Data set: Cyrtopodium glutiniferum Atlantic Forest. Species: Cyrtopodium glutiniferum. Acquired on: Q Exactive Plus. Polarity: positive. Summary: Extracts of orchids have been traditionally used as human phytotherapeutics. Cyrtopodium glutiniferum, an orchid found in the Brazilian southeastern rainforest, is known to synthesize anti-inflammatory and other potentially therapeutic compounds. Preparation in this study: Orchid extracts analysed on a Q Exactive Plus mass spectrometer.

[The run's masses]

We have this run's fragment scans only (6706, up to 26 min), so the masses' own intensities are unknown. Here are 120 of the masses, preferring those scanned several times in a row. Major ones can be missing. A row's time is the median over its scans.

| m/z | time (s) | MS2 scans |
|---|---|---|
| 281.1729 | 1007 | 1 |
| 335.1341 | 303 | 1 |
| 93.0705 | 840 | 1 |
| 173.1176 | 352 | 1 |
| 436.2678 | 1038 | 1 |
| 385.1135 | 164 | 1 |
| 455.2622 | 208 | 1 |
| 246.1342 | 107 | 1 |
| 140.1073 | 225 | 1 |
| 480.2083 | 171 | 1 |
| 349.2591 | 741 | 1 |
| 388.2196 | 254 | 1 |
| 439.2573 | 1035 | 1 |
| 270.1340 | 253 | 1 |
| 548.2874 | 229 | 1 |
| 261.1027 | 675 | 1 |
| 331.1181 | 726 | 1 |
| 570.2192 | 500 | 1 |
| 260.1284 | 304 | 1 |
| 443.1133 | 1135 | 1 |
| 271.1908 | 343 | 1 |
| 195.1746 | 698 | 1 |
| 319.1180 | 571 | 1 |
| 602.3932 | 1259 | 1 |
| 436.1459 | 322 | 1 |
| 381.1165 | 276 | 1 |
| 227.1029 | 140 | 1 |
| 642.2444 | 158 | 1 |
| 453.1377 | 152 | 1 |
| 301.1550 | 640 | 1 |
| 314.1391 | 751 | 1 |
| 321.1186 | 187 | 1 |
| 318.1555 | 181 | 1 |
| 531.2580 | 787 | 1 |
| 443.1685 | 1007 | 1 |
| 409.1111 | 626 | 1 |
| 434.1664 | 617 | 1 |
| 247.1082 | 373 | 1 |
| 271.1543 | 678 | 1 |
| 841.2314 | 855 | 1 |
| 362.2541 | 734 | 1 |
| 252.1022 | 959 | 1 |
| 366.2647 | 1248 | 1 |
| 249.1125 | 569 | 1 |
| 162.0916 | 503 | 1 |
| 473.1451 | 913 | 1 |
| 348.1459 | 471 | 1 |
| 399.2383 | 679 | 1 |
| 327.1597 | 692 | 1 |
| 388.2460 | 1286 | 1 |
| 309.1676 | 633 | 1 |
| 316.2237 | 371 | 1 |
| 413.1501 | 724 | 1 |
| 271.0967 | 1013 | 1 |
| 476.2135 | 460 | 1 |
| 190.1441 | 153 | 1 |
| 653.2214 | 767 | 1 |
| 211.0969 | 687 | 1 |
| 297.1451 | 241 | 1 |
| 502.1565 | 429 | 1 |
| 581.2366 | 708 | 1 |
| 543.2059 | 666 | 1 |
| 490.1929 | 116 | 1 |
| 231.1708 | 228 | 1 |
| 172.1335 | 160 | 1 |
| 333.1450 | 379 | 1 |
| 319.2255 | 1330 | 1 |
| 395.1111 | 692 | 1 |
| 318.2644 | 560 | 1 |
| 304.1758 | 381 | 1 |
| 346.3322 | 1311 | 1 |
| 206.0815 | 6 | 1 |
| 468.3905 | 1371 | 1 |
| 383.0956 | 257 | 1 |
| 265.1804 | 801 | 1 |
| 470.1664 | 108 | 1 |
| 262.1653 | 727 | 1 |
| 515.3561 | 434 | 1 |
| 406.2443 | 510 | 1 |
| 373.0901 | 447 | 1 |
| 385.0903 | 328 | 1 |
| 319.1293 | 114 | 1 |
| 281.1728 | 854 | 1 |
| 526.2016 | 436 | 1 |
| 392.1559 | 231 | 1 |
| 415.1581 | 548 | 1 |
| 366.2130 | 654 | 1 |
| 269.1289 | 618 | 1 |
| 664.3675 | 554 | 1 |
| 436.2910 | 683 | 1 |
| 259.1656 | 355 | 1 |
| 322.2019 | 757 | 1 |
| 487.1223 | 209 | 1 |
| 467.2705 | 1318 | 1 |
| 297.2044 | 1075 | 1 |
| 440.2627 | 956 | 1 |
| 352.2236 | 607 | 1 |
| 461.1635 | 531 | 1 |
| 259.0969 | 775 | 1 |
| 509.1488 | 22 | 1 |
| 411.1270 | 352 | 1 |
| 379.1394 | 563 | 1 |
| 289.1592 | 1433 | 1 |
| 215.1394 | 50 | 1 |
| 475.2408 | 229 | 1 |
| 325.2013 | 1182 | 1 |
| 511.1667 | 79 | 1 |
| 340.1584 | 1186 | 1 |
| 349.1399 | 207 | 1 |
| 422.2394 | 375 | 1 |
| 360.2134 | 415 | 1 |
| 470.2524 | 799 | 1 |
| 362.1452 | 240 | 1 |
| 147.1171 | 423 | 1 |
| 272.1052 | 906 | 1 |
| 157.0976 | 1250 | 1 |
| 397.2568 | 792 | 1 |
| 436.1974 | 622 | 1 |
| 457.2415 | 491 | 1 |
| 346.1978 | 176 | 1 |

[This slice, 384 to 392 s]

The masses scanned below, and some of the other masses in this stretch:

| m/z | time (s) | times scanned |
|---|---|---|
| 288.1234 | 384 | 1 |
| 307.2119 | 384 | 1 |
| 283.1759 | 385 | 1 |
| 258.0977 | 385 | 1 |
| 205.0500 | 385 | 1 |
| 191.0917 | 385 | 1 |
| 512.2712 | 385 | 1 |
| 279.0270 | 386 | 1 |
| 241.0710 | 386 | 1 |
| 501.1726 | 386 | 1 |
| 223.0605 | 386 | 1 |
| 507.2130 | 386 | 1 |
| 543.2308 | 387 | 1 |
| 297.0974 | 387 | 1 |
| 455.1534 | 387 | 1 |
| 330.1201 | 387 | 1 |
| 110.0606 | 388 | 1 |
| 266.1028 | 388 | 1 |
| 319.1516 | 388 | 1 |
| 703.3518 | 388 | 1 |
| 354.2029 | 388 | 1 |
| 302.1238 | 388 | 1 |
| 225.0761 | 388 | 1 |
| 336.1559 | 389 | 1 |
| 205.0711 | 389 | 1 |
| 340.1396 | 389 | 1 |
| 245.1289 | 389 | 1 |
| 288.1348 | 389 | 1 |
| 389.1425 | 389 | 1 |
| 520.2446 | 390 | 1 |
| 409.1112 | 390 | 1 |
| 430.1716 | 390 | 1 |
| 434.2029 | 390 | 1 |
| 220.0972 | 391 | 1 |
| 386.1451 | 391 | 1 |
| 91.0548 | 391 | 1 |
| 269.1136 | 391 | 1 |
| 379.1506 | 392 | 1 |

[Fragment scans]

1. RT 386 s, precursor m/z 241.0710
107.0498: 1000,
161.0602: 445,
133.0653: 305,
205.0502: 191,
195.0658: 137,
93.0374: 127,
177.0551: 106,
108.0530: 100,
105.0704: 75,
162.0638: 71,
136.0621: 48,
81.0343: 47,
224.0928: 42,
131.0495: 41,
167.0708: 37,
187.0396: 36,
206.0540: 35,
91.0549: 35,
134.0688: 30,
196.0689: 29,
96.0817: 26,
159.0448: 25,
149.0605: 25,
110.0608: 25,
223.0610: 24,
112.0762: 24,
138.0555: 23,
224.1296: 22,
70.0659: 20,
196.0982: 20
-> Likely Eucomic acid, O=C(O)CC(O)(Cc1ccc(O)cc1)C(=O)O or a close isomer (C11H12O6, [M+H]+). Likely class: Phenylpropanoic acids.
Peak formulas, by exact mass:
81.0343 = C5H5O+
105.0704 = C8H9+
107.0498 = C7H7O+
131.0495 = C9H7O+
133.0653 = C9H9O+
161.0602 = C10H9O2+ loss of CH4O4
177.0551 = C10H9O3+ loss of CH2O2 + H2O
195.0658 = C10H11O4+ loss of CH2O2
205.0502 = C11H9O4+ loss of 2 H2O
Candidates for C11H12O6 [M+H]+, with the chance of each:
Eucomic acid, O=C(O)CC(O)(Cc1ccc(O)cc1)C(=O)O (36%)
2-hydroxy-2-[2-(4-hydroxyphenyl)ethyl]propanedioic acid, O=C(O)C(O)(CCc1ccc(O)cc1)C(=O)O (4%)
O=C(O)C(Cc1ccc(O)c(CO)c1)C(=O)O (3%)
not listed (57%)

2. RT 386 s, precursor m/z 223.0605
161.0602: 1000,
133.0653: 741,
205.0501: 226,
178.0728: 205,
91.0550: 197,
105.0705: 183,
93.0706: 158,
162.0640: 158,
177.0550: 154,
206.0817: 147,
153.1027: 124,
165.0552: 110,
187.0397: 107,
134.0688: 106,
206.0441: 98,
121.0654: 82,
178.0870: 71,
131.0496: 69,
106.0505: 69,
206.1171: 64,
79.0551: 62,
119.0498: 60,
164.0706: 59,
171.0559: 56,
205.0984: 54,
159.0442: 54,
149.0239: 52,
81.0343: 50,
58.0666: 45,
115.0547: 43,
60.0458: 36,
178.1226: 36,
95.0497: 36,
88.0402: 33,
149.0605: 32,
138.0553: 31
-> Comes out with scan 1, and the two masses fit one molecule, C11H12O6, as [M+H]+ there and [M+H-H2O]+ here. The ion is then C11H11O5+.
Peak formulas, by exact mass:
79.0551 = C6H7+
81.0343 = C5H5O+
91.0550 = C7H7+
93.0706 = C7H9+
105.0705 = C8H9+
115.0547 = C9H7+
119.0498 = C8H7O+
121.0654 = C8H9O+
131.0496 = C9H7O+ loss of C2H4O4
133.0653 = C9H9O+ loss of C2H2O4
149.0239 = C8H5O3+ loss of C3H6O2
159.0442 = C10H7O2+ loss of CH2O2 + H2O
161.0602 = C10H9O2+ loss of CH2O3
165.0552 = C9H9O3+ loss of C2H2O2
177.0550 = C10H9O3+ loss of CH2O2
187.0397 = C11H7O3+ loss of 2 H2O
205.0501 = C11H9O4+ loss of H2O

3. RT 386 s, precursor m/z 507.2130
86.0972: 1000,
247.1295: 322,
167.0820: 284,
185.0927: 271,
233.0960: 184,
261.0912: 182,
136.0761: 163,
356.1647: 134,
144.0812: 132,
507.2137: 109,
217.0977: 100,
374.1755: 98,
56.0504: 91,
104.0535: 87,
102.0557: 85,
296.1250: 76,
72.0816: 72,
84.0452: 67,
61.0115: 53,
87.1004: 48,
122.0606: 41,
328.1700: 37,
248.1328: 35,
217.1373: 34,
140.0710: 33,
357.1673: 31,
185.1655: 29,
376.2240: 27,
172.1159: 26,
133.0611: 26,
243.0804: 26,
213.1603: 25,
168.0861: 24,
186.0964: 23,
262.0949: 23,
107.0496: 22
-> C20H35N4O9S+; most likely C20H34N4O9S as [M+H]+. No structure assigned.
Peak formulas, by exact mass:
56.0504 = C3H6N+
61.0115 = C2H5S+
72.0816 = C4H10N+
84.0452 = C4H6NO+
86.0972 = C5H12N+
102.0557 = C4H8NO2+
104.0535 = C4H10NS+
122.0606 = C7H8NO+
136.0761 = C8H10NO+
144.0812 = C10H10N+
167.0820 = C8H11N2O2+
185.0927 = C8H13N2O3+
217.0977 = C12H13N2O2+
247.1295 = C10H19N2O5+
261.0912 = C10H17N2O4S+
296.1250 = C13H18N3O5+
356.1647 = C16H26N3O4S+
374.1755 = C16H28N3O5S+
507.2137 = C20H35N4O9S+ precursor

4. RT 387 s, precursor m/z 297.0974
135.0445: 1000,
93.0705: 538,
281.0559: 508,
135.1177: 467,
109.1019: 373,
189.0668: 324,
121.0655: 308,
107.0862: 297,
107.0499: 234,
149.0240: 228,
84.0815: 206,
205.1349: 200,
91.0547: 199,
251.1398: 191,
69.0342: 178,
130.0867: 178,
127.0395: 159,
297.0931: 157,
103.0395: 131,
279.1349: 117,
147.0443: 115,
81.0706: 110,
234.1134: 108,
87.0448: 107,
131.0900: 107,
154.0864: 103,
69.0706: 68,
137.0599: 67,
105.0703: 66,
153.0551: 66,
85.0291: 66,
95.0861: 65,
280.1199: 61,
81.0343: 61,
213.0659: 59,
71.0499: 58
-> Mass differences fit C6H10O5 to 135.0445, C6H8O6 to 121.0655. By mass alone: 153.0551 C8H9O3+, 135.1177 C10H15+, 130.0867 C6H12NO2+, 127.0395 C6H7O3+, 121.0655 C8H9O+, 109.1019 C8H13+, 107.0862 C8H11+, 107.0499 C7H7O+, 105.0703 C8H9+, 103.0395 C4H7O3+, 95.0861 C7H11+, 93.0705 C7H9+, 91.0547 C7H7+, 87.0448 C4H7O2+, 85.0291 C4H5O2+, 84.0815 C5H10N+, 81.0706 C6H9+, 81.0343 C5H5O+, 71.0499 C4H7O+, 69.0706 C5H9+, 69.0342 C4H5O+. Formula: undetermined. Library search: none.

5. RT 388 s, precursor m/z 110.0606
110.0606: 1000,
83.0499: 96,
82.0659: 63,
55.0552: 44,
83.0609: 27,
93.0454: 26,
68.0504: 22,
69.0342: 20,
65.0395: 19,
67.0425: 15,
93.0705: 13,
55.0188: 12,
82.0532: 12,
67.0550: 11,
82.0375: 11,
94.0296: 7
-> Ion formula C6H8NO+; adduct and structure open.
Peak formulas, by exact mass:
55.0188 = C3H3O+ loss of C3H5N
55.0552 = C4H7+ loss of C2HNO
65.0395 = C5H5+ loss of CH3NO
67.0550 = C5H7+ loss of HNCO
68.0504 = C4H6N+ loss of C2H2O
69.0342 = C4H5O+ loss of C2H3N
82.0659 = C5H8N+ loss of CO
83.0499 = C5H7O+ loss of HCN
94.0296 = C5H4NO+ loss of CH4
110.0606 = C6H8NO+ precursor

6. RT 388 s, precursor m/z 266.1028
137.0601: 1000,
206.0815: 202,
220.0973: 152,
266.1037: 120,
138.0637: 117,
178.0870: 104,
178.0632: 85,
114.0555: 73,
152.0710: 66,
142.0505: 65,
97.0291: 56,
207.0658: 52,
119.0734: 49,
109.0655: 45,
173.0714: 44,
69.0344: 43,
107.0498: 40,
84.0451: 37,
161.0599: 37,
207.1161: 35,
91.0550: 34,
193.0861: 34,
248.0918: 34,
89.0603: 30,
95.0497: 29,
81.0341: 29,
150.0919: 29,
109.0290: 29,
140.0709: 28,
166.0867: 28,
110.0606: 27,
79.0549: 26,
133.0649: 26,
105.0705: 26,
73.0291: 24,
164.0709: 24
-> Ion formula C13H16NO5+; adduct and structure open.
Peak formulas, by exact mass:
69.0344 = C4H5O+
97.0291 = C5H5O2+
109.0655 = C7H9O+
114.0555 = C5H8NO2+
137.0601 = C8H9O2+
142.0505 = C6H8NO3+
152.0710 = C8H10NO2+
178.0870 = C10H12NO2+ loss of C3H4O3
206.0815 = C11H12NO3+ loss of C2H4O2
207.0658 = C11H11O4+ loss of C2H5NO
220.0973 = C12H14NO3+ loss of CH2O2
266.1037 = C13H16NO5+ precursor

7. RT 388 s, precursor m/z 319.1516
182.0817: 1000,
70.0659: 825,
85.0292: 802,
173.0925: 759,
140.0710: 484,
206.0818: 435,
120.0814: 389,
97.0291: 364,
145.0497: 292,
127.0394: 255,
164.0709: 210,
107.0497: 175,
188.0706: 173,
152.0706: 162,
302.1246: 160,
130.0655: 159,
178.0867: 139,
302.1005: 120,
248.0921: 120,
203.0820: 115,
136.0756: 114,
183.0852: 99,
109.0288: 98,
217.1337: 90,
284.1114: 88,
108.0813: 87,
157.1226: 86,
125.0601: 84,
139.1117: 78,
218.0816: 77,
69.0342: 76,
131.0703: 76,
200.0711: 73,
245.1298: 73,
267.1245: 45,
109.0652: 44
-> C13H23N2O7+; most likely C13H19NO7 as [M+NH4]+. No structure assigned.
Peak formulas, by exact mass:
69.0342 = C4H5O+
70.0659 = C4H8N+
85.0292 = C4H5O2+
97.0291 = C5H5O2+
107.0497 = C7H7O+
108.0813 = C7H10N+
109.0288 = C6H5O2+
109.0652 = C7H9O+
120.0814 = C8H10N+
125.0601 = C7H9O2+
127.0394 = C6H7O3+
130.0655 = C9H8N+
136.0756 = C8H10NO+
139.1117 = C9H15O+
140.0710 = C7H10NO2+
145.0497 = C6H9O4+
152.0706 = C8H10NO2+
157.1226 = C9H17O2+
164.0709 = C9H10NO2+
173.0925 = C7H13N2O3+
178.0867 = C10H12NO2+
182.0817 = C9H12NO3+
200.0711 = C12H10NO2+
203.0820 = C11H11N2O2+
206.0818 = C11H12NO3+
218.0816 = C12H12NO3+
248.0921 = C13H14NO4+
302.1246 = C13H20NO7+ loss of NH3

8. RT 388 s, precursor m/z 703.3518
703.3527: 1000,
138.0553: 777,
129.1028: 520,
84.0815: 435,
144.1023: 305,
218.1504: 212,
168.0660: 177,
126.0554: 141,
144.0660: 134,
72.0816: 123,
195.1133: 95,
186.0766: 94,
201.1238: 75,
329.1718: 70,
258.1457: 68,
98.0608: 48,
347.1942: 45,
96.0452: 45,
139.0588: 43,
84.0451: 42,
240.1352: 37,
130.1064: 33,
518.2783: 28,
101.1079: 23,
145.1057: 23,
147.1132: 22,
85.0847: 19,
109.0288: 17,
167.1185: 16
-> Tentative composition C30H51N6O13+.
Peak formulas, by exact mass:
72.0816 = C4H10N+
84.0451 = C4H6NO+
84.0815 = C5H10N+
96.0452 = C5H6NO+
98.0608 = C5H8NO+
126.0554 = C6H8NO2+
129.1028 = C6H13N2O+
138.0553 = C7H8NO2+
144.0660 = C6H10NO3+
144.1023 = C7H14NO2+
168.0660 = C8H10NO3+
186.0766 = C8H12NO4+
195.1133 = C10H15N2O2+
201.1238 = C9H17N2O3+
218.1504 = C9H20N3O3+
240.1352 = C11H18N3O3+
258.1457 = C11H20N3O4+
329.1718 = C15H25N2O6+
347.1942 = C14H27N4O6+
703.3527 = C30H51N6O13+ precursor

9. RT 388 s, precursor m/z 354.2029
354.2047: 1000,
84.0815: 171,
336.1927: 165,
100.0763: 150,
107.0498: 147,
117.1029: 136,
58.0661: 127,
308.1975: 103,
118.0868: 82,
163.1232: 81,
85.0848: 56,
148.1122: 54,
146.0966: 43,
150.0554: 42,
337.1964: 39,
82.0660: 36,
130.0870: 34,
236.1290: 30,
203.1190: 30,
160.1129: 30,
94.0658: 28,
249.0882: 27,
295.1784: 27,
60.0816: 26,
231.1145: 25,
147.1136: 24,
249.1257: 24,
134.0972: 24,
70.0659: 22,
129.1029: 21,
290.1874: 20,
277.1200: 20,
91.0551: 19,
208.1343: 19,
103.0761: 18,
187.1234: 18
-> C17H28N3O5+ fits the precursor's mass; [M+H]+ of C17H27N3O5. Structure not assigned.
Peak formulas, by exact mass:
58.0661 = C3H8N+
60.0816 = C3H10N+
70.0659 = C4H8N+
82.0660 = C5H8N+
84.0815 = C5H10N+
91.0551 = C7H7+
94.0658 = C6H8N+
100.0763 = C5H10NO+
103.0761 = C5H11O2+
107.0498 = C7H7O+
117.1029 = C5H13N2O+
118.0868 = C5H12NO2+
129.1029 = C6H13N2O+
130.0870 = C6H12NO2+
134.0972 = C9H12N+
146.0966 = C10H12N+
147.1136 = C6H15N2O2+
148.1122 = C10H14N+
150.0554 = C8H8NO2+
160.1129 = C11H14N+
163.1232 = C10H15N2+
187.1234 = C12H15N2+
203.1190 = C12H15N2O+
208.1343 = C12H18NO2+
236.1290 = C13H18NO3+
249.1257 = C13H17N2O3+
277.1200 = C14H17N2O4+
290.1874 = C16H24N3O2+ loss of CH2O2 + H2O
336.1927 = C17H26N3O4+ loss of H2O
354.2047 = C17H28N3O5+ precursor

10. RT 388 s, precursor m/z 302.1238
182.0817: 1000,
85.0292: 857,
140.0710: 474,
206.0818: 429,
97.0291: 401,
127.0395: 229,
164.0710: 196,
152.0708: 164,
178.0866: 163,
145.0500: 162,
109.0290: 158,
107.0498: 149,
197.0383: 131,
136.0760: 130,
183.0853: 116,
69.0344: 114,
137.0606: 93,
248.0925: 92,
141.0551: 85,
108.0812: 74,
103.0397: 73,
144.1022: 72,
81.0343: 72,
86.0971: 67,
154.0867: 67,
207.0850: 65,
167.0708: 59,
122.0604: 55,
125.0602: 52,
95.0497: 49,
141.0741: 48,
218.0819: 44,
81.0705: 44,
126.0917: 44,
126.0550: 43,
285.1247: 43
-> C13H20NO7+; most likely C13H19NO7 as [M+H]+. No structure assigned.
Peak formulas, by exact mass:
69.0344 = C4H5O+
81.0343 = C5H5O+
81.0705 = C6H9+
85.0292 = C4H5O2+
86.0971 = C5H12N+
95.0497 = C6H7O+
97.0291 = C5H5O2+
103.0397 = C4H7O3+
107.0498 = C7H7O+
108.0812 = C7H10N+
109.0290 = C6H5O2+
122.0604 = C7H8NO+
125.0602 = C7H9O2+
126.0550 = C6H8NO2+
126.0917 = C7H12NO+
127.0395 = C6H7O3+
136.0760 = C8H10NO+
137.0606 = C8H9O2+
140.0710 = C7H10NO2+
141.0551 = C7H9O3+
144.1022 = C7H14NO2+
145.0500 = C6H9O4+
152.0708 = C8H10NO2+
154.0867 = C8H12NO2+
164.0710 = C9H10NO2+
167.0708 = C9H11O3+
178.0866 = C10H12NO2+
182.0817 = C9H12NO3+
206.0818 = C11H12NO3+
218.0819 = C12H12NO3+
248.0925 = C13H14NO4+ loss of 3 H2O
Candidates for C13H19NO7 [M+H]+, with the chance of each:
CCC1=C(C)C(=O)N(C2OC(CO)C(O)C(O)C2O)C1=O (20%)
not listed (80%)

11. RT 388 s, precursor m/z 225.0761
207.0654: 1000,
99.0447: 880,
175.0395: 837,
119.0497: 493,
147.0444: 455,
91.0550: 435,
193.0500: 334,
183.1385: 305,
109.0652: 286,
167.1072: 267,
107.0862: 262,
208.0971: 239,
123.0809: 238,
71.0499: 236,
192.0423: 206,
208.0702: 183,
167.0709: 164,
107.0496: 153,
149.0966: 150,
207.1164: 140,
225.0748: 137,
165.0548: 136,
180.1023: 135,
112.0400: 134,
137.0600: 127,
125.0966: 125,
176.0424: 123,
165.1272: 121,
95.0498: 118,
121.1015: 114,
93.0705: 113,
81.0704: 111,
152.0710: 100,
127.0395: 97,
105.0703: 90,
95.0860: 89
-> [M+H]+ of C11H12O5; a weak lead is Sinapic acid, COc1cc(C=CC(=O)O)cc(OC)c1O or something close to it.
Peak formulas, by exact mass:
71.0499 = C4H7O+
81.0704 = C6H9+
91.0550 = C7H7+
93.0705 = C7H9+
95.0498 = C6H7O+
95.0860 = C7H11+
99.0447 = C5H7O2+
105.0703 = C8H9+
107.0496 = C7H7O+
107.0862 = C8H11+
109.0652 = C7H9O+
119.0497 = C8H7O+
123.0809 = C8H11O+
125.0966 = C8H13O+ loss of C3O4
127.0395 = C6H7O3+ loss of C5H6O2
137.0600 = C8H9O2+ loss of C3H4O3
147.0444 = C9H7O2+ loss of C2H6O3
165.0548 = C9H9O3+ loss of C2H4O2
167.0709 = C9H11O3+ loss of C2H2O2
175.0395 = C10H7O3+
192.0423 = C10H8O4+•
193.0500 = C10H9O4+ loss of CH4O
207.0654 = C11H11O4+ loss of H2O
225.0748 = C11H13O5+ precursor
Candidates for C11H12O5 [M+H]+, with the chance of each:
Sinapic acid, COc1cc(C=CC(=O)O)cc(OC)c1O (25%)
not listed (75%)

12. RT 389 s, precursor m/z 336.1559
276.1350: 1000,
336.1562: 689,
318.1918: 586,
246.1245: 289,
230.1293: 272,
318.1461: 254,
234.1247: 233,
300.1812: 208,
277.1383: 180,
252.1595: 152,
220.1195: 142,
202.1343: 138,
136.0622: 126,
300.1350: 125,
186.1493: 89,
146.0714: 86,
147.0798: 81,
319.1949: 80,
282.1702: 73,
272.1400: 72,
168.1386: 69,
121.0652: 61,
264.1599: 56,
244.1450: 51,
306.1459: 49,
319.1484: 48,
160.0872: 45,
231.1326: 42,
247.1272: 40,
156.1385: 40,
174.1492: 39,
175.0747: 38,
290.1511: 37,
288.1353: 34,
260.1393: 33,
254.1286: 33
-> Mass differences fit H2O to 318.1461, HCl to 300.1812, 2 H2O to 300.1350, C2H4O2 to 276.1350. By mass alone: 136.0622 C5H6N5+, 121.0652 C8H9O+. Formula: undetermined. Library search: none.

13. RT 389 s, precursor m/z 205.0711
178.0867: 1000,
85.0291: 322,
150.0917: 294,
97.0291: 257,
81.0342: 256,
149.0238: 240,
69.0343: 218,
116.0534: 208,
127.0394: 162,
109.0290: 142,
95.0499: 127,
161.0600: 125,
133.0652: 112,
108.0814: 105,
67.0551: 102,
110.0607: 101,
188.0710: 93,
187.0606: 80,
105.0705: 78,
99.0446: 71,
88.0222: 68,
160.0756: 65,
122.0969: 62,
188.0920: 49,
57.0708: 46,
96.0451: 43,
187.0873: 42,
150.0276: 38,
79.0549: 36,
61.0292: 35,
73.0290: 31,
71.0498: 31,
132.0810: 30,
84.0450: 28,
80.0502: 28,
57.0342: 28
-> Tentative composition C8H13O6+.

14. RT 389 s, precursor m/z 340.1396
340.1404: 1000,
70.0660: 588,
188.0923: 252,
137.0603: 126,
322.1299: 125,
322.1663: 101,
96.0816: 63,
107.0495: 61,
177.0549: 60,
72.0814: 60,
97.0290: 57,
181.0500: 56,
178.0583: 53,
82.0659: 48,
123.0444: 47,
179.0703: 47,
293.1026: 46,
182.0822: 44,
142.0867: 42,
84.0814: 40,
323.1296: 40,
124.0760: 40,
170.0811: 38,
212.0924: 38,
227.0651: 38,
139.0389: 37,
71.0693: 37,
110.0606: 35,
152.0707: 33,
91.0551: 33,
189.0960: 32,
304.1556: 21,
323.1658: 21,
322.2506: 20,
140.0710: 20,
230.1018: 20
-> Ion formula C16H22NO7+; adduct and structure open.
Peak formulas, by exact mass:
70.0660 = C4H8N+
72.0814 = C4H10N+
82.0659 = C5H8N+
84.0814 = C5H10N+
91.0551 = C7H7+
96.0816 = C6H10N+
97.0290 = C5H5O2+
107.0495 = C7H7O+
110.0606 = C6H8NO+
123.0444 = C7H7O2+
124.0760 = C7H10NO+
137.0603 = C8H9O2+
139.0389 = C7H7O3+
142.0867 = C7H12NO2+
152.0707 = C8H10NO2+
177.0549 = C10H9O3+
179.0703 = C10H11O3+
181.0500 = C9H9O4+
182.0822 = C9H12NO3+
188.0923 = C8H14NO4+
212.0924 = C10H14NO4+
293.1026 = C15H17O6+ loss of CH5NO
322.1299 = C16H20NO6+ loss of H2O
340.1404 = C16H22NO7+ precursor

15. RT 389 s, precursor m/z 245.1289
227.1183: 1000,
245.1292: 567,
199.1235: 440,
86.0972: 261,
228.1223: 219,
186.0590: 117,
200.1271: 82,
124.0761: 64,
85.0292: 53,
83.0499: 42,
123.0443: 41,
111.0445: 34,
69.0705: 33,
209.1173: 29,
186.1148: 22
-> Ion formula C14H17N2O2+; adduct and structure open.
Peak formulas, by exact mass:
83.0499 = C5H7O+
85.0292 = C4H5O2+
86.0972 = C5H12N+
123.0443 = C7H7O2+
124.0761 = C7H10NO+
199.1235 = C13H15N2+ loss of CH2O2
227.1183 = C14H15N2O+ loss of H2O
245.1292 = C14H17N2O2+ precursor

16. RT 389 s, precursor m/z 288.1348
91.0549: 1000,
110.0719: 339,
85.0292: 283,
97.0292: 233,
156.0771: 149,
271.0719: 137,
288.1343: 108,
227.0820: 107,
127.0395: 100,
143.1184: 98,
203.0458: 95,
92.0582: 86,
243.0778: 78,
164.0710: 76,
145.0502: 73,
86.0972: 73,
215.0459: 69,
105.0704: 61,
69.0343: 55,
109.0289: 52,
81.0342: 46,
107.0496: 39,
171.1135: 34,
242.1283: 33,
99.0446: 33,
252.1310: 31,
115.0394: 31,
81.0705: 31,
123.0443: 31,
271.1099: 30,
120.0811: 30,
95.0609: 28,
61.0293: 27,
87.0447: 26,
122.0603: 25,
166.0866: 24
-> Ion formula C15H18N3O3+; adduct and structure open.
Peak formulas, by exact mass:
69.0343 = C4H5O+
81.0342 = C5H5O+
85.0292 = C4H5O2+
86.0972 = C5H12N+
91.0549 = C7H7+
97.0292 = C5H5O2+
105.0704 = C8H9+
109.0289 = C6H5O2+
110.0719 = C5H8N3+
127.0395 = C6H7O3+
156.0771 = C6H10N3O2+
164.0710 = C9H10NO2+
203.0458 = C10H7N2O3+ loss of C5H11N
215.0459 = C11H7N2O3+ loss of C4H11N
227.0820 = C13H11N2O2+ loss of C2H7NO
243.0778 = C13H11N2O3+ loss of C2H7N
288.1343 = C15H18N3O3+ precursor

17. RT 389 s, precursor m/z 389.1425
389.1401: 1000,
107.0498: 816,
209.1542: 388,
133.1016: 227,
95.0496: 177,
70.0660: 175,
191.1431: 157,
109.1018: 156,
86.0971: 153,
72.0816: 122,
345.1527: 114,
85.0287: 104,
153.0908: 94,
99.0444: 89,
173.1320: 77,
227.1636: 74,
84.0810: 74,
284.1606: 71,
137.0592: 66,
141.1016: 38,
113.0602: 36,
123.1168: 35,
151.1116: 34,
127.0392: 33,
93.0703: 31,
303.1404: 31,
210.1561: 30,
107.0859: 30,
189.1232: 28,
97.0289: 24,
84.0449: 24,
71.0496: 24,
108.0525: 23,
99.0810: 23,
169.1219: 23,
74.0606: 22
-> Mass differences fit CO2 to 345.1527. By mass alone: 133.1016 C10H13+, 109.1018 C8H13+, 107.0498 C7H7O+, 99.0444 C5H7O2+, 95.0496 C6H7O+, 86.0971 C5H12N+, 85.0287 C4H5O2+, 84.0810 C5H10N+, 72.0816 C4H10N+, 70.0660 C4H8N+. Formula: undetermined. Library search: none.

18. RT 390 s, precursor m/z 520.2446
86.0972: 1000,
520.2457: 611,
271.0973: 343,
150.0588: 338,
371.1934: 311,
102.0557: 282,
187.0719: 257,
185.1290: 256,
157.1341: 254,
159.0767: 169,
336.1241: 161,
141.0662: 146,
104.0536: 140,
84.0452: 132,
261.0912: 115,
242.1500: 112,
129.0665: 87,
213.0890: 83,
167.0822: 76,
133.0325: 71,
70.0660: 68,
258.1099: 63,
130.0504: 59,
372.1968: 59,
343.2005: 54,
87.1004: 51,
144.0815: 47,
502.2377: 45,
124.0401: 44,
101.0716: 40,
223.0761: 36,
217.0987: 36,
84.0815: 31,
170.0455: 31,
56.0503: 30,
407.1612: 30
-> C21H38N5O8S+; most likely C21H37N5O8S as [M+H]+. No structure assigned. Likely class: Polypeptides.
Peak formulas, by exact mass:
70.0660 = C4H8N+
84.0452 = C4H6NO+
86.0972 = C5H12N+
101.0716 = C4H9N2O+
102.0557 = C4H8NO2+
104.0536 = C4H10NS+
124.0401 = C6H6NO2+
129.0665 = C5H9N2O2+
130.0504 = C5H8NO3+
133.0325 = C5H9O2S+
141.0662 = C6H9N2O2+
144.0815 = C10H10N+
150.0588 = C5H12NO2S+
157.1341 = C8H17N2O+
159.0767 = C6H11N2O3+
167.0822 = C8H11N2O2+
185.1290 = C9H17N2O2+
187.0719 = C7H11N2O4+
213.0890 = C9H13N2O4+
258.1099 = C10H16N3O5+
261.0912 = C10H17N2O4S+
336.1241 = C12H22N3O6S+
371.1934 = C16H27N4O6+
520.2457 = C21H38N5O8S+ precursor

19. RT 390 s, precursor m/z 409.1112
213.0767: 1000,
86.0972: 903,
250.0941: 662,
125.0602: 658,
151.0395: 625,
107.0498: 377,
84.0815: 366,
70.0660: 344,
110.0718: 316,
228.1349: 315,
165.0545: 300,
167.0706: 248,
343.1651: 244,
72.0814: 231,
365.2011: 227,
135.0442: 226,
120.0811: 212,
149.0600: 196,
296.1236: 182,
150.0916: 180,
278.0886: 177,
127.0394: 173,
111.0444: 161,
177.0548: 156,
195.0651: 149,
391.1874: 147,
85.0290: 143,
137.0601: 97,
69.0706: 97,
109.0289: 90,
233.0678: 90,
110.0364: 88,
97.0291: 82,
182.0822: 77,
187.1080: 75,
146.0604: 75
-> By mass alone: 146.0604 C9H8NO+, 127.0394 C6H7O3+, 125.0602 C7H9O2+, 120.0811 C8H10N+, 111.0444 C6H7O2+, 110.0718 C5H8N3+, 109.0289 C6H5O2+, 107.0498 C7H7O+, 97.0291 C5H5O2+, 86.0972 C5H12N+, 85.0290 C4H5O2+, 84.0815 C5H10N+, 72.0814 C4H10N+, 69.0706 C5H9+. Formula: undetermined. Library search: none.

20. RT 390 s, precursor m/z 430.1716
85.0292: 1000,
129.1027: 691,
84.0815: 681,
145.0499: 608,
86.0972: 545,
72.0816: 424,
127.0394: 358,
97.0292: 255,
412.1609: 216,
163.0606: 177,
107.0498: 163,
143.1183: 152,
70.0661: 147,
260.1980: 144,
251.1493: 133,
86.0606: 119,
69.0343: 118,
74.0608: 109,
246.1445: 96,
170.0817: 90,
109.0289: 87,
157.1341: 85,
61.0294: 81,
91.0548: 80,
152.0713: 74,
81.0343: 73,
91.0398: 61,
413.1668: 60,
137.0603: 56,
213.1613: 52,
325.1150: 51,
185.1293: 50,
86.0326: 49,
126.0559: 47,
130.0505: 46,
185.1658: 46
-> C19H28NO10+; most likely C19H27NO10 as [M+H]+. No structure assigned.
Peak formulas, by exact mass:
61.0294 = C2H5O2+
69.0343 = C4H5O+
70.0661 = C4H8N+
72.0816 = C4H10N+
74.0608 = C3H8NO+
81.0343 = C5H5O+
84.0815 = C5H10N+
85.0292 = C4H5O2+
86.0606 = C4H8NO+
86.0972 = C5H12N+
91.0398 = C3H7O3+
91.0548 = C7H7+
97.0292 = C5H5O2+
107.0498 = C7H7O+
109.0289 = C6H5O2+
126.0559 = C6H8NO2+
127.0394 = C6H7O3+
130.0505 = C5H8NO3+
137.0603 = C8H9O2+
145.0499 = C6H9O4+
152.0713 = C8H10NO2+
163.0606 = C6H11O5+
170.0817 = C8H12NO3+
251.1493 = C11H23O6+
325.1150 = C12H21O10+

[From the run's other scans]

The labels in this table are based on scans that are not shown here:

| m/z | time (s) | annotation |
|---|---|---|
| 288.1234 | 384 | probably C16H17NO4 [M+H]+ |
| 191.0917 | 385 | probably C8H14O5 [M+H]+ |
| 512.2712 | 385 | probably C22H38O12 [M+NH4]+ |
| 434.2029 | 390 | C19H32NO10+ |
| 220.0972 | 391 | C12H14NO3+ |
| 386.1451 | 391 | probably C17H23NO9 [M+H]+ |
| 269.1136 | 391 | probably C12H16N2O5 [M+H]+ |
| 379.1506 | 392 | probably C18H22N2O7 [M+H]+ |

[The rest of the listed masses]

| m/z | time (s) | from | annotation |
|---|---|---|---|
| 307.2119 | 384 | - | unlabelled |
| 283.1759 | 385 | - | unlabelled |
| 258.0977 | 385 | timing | probably [M+NH4]+ of the molecule that gives 241.0710 (likely Eucomic acid or an isomer) |
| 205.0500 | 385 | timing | probably [M+H-2H2O]+ of the molecule that gives 241.0710 (likely Eucomic acid or an isomer) |
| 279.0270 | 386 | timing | probably [M+K]+ of the molecule that gives 241.0710 (likely Eucomic acid or an isomer) |
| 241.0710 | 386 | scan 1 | likely Eucomic acid or an isomer, C11H12O6 [M+H]+ |
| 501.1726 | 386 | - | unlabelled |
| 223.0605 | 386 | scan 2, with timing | probably [M+H-H2O]+ of the molecule that gives 241.0710 (likely Eucomic acid or an isomer) |
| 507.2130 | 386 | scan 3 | probably C20H34N4O9S [M+H]+ |
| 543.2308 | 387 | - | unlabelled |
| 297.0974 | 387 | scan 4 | unlabelled |
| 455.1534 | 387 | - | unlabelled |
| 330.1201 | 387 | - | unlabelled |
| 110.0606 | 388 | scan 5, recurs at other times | C6H8NO+ (perhaps background, or a peak's tail) |
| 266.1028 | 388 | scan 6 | C13H16NO5+ |
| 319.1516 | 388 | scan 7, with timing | probably [M+NH4]+ of the molecule that gives 302.1238 (C13H19NO7) |
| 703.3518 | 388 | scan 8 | tentatively C30H51N6O13+ |
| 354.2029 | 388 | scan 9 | probably C17H27N3O5 [M+H]+ |
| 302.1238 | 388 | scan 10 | probably C13H19NO7 [M+H]+ |
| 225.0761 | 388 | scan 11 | tentatively Sinapic acid or an isomer, C11H12O5 [M+H]+ |
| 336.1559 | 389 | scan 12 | unlabelled |
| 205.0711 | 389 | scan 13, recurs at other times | tentatively C8H13O6+ (perhaps background, or a peak's tail) |
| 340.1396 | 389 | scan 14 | C16H22NO7+ |
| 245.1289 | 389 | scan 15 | C14H17N2O2+ |
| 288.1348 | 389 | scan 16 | C15H18N3O3+ |
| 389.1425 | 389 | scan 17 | unlabelled |
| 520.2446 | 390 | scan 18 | probably C21H37N5O8S [M+H]+ |
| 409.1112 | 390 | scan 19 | unlabelled |
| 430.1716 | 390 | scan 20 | probably C19H27NO10 [M+H]+ |
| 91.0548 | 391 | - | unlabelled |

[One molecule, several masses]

- At 386 s, 5 masses probably come from one molecule, likely Eucomic acid or an isomer (C11H12O6): 241.0710 [M+H]+, 258.0977 [M+NH4]+, 279.0270 [M+K]+, 223.0605 [M+H-H2O]+ and 205.0500 [M+H-2H2O]+.
- At 388 s, 2 masses probably come from one molecule, C13H19NO7: 302.1238 [M+H]+ and 319.1516 [M+NH4]+.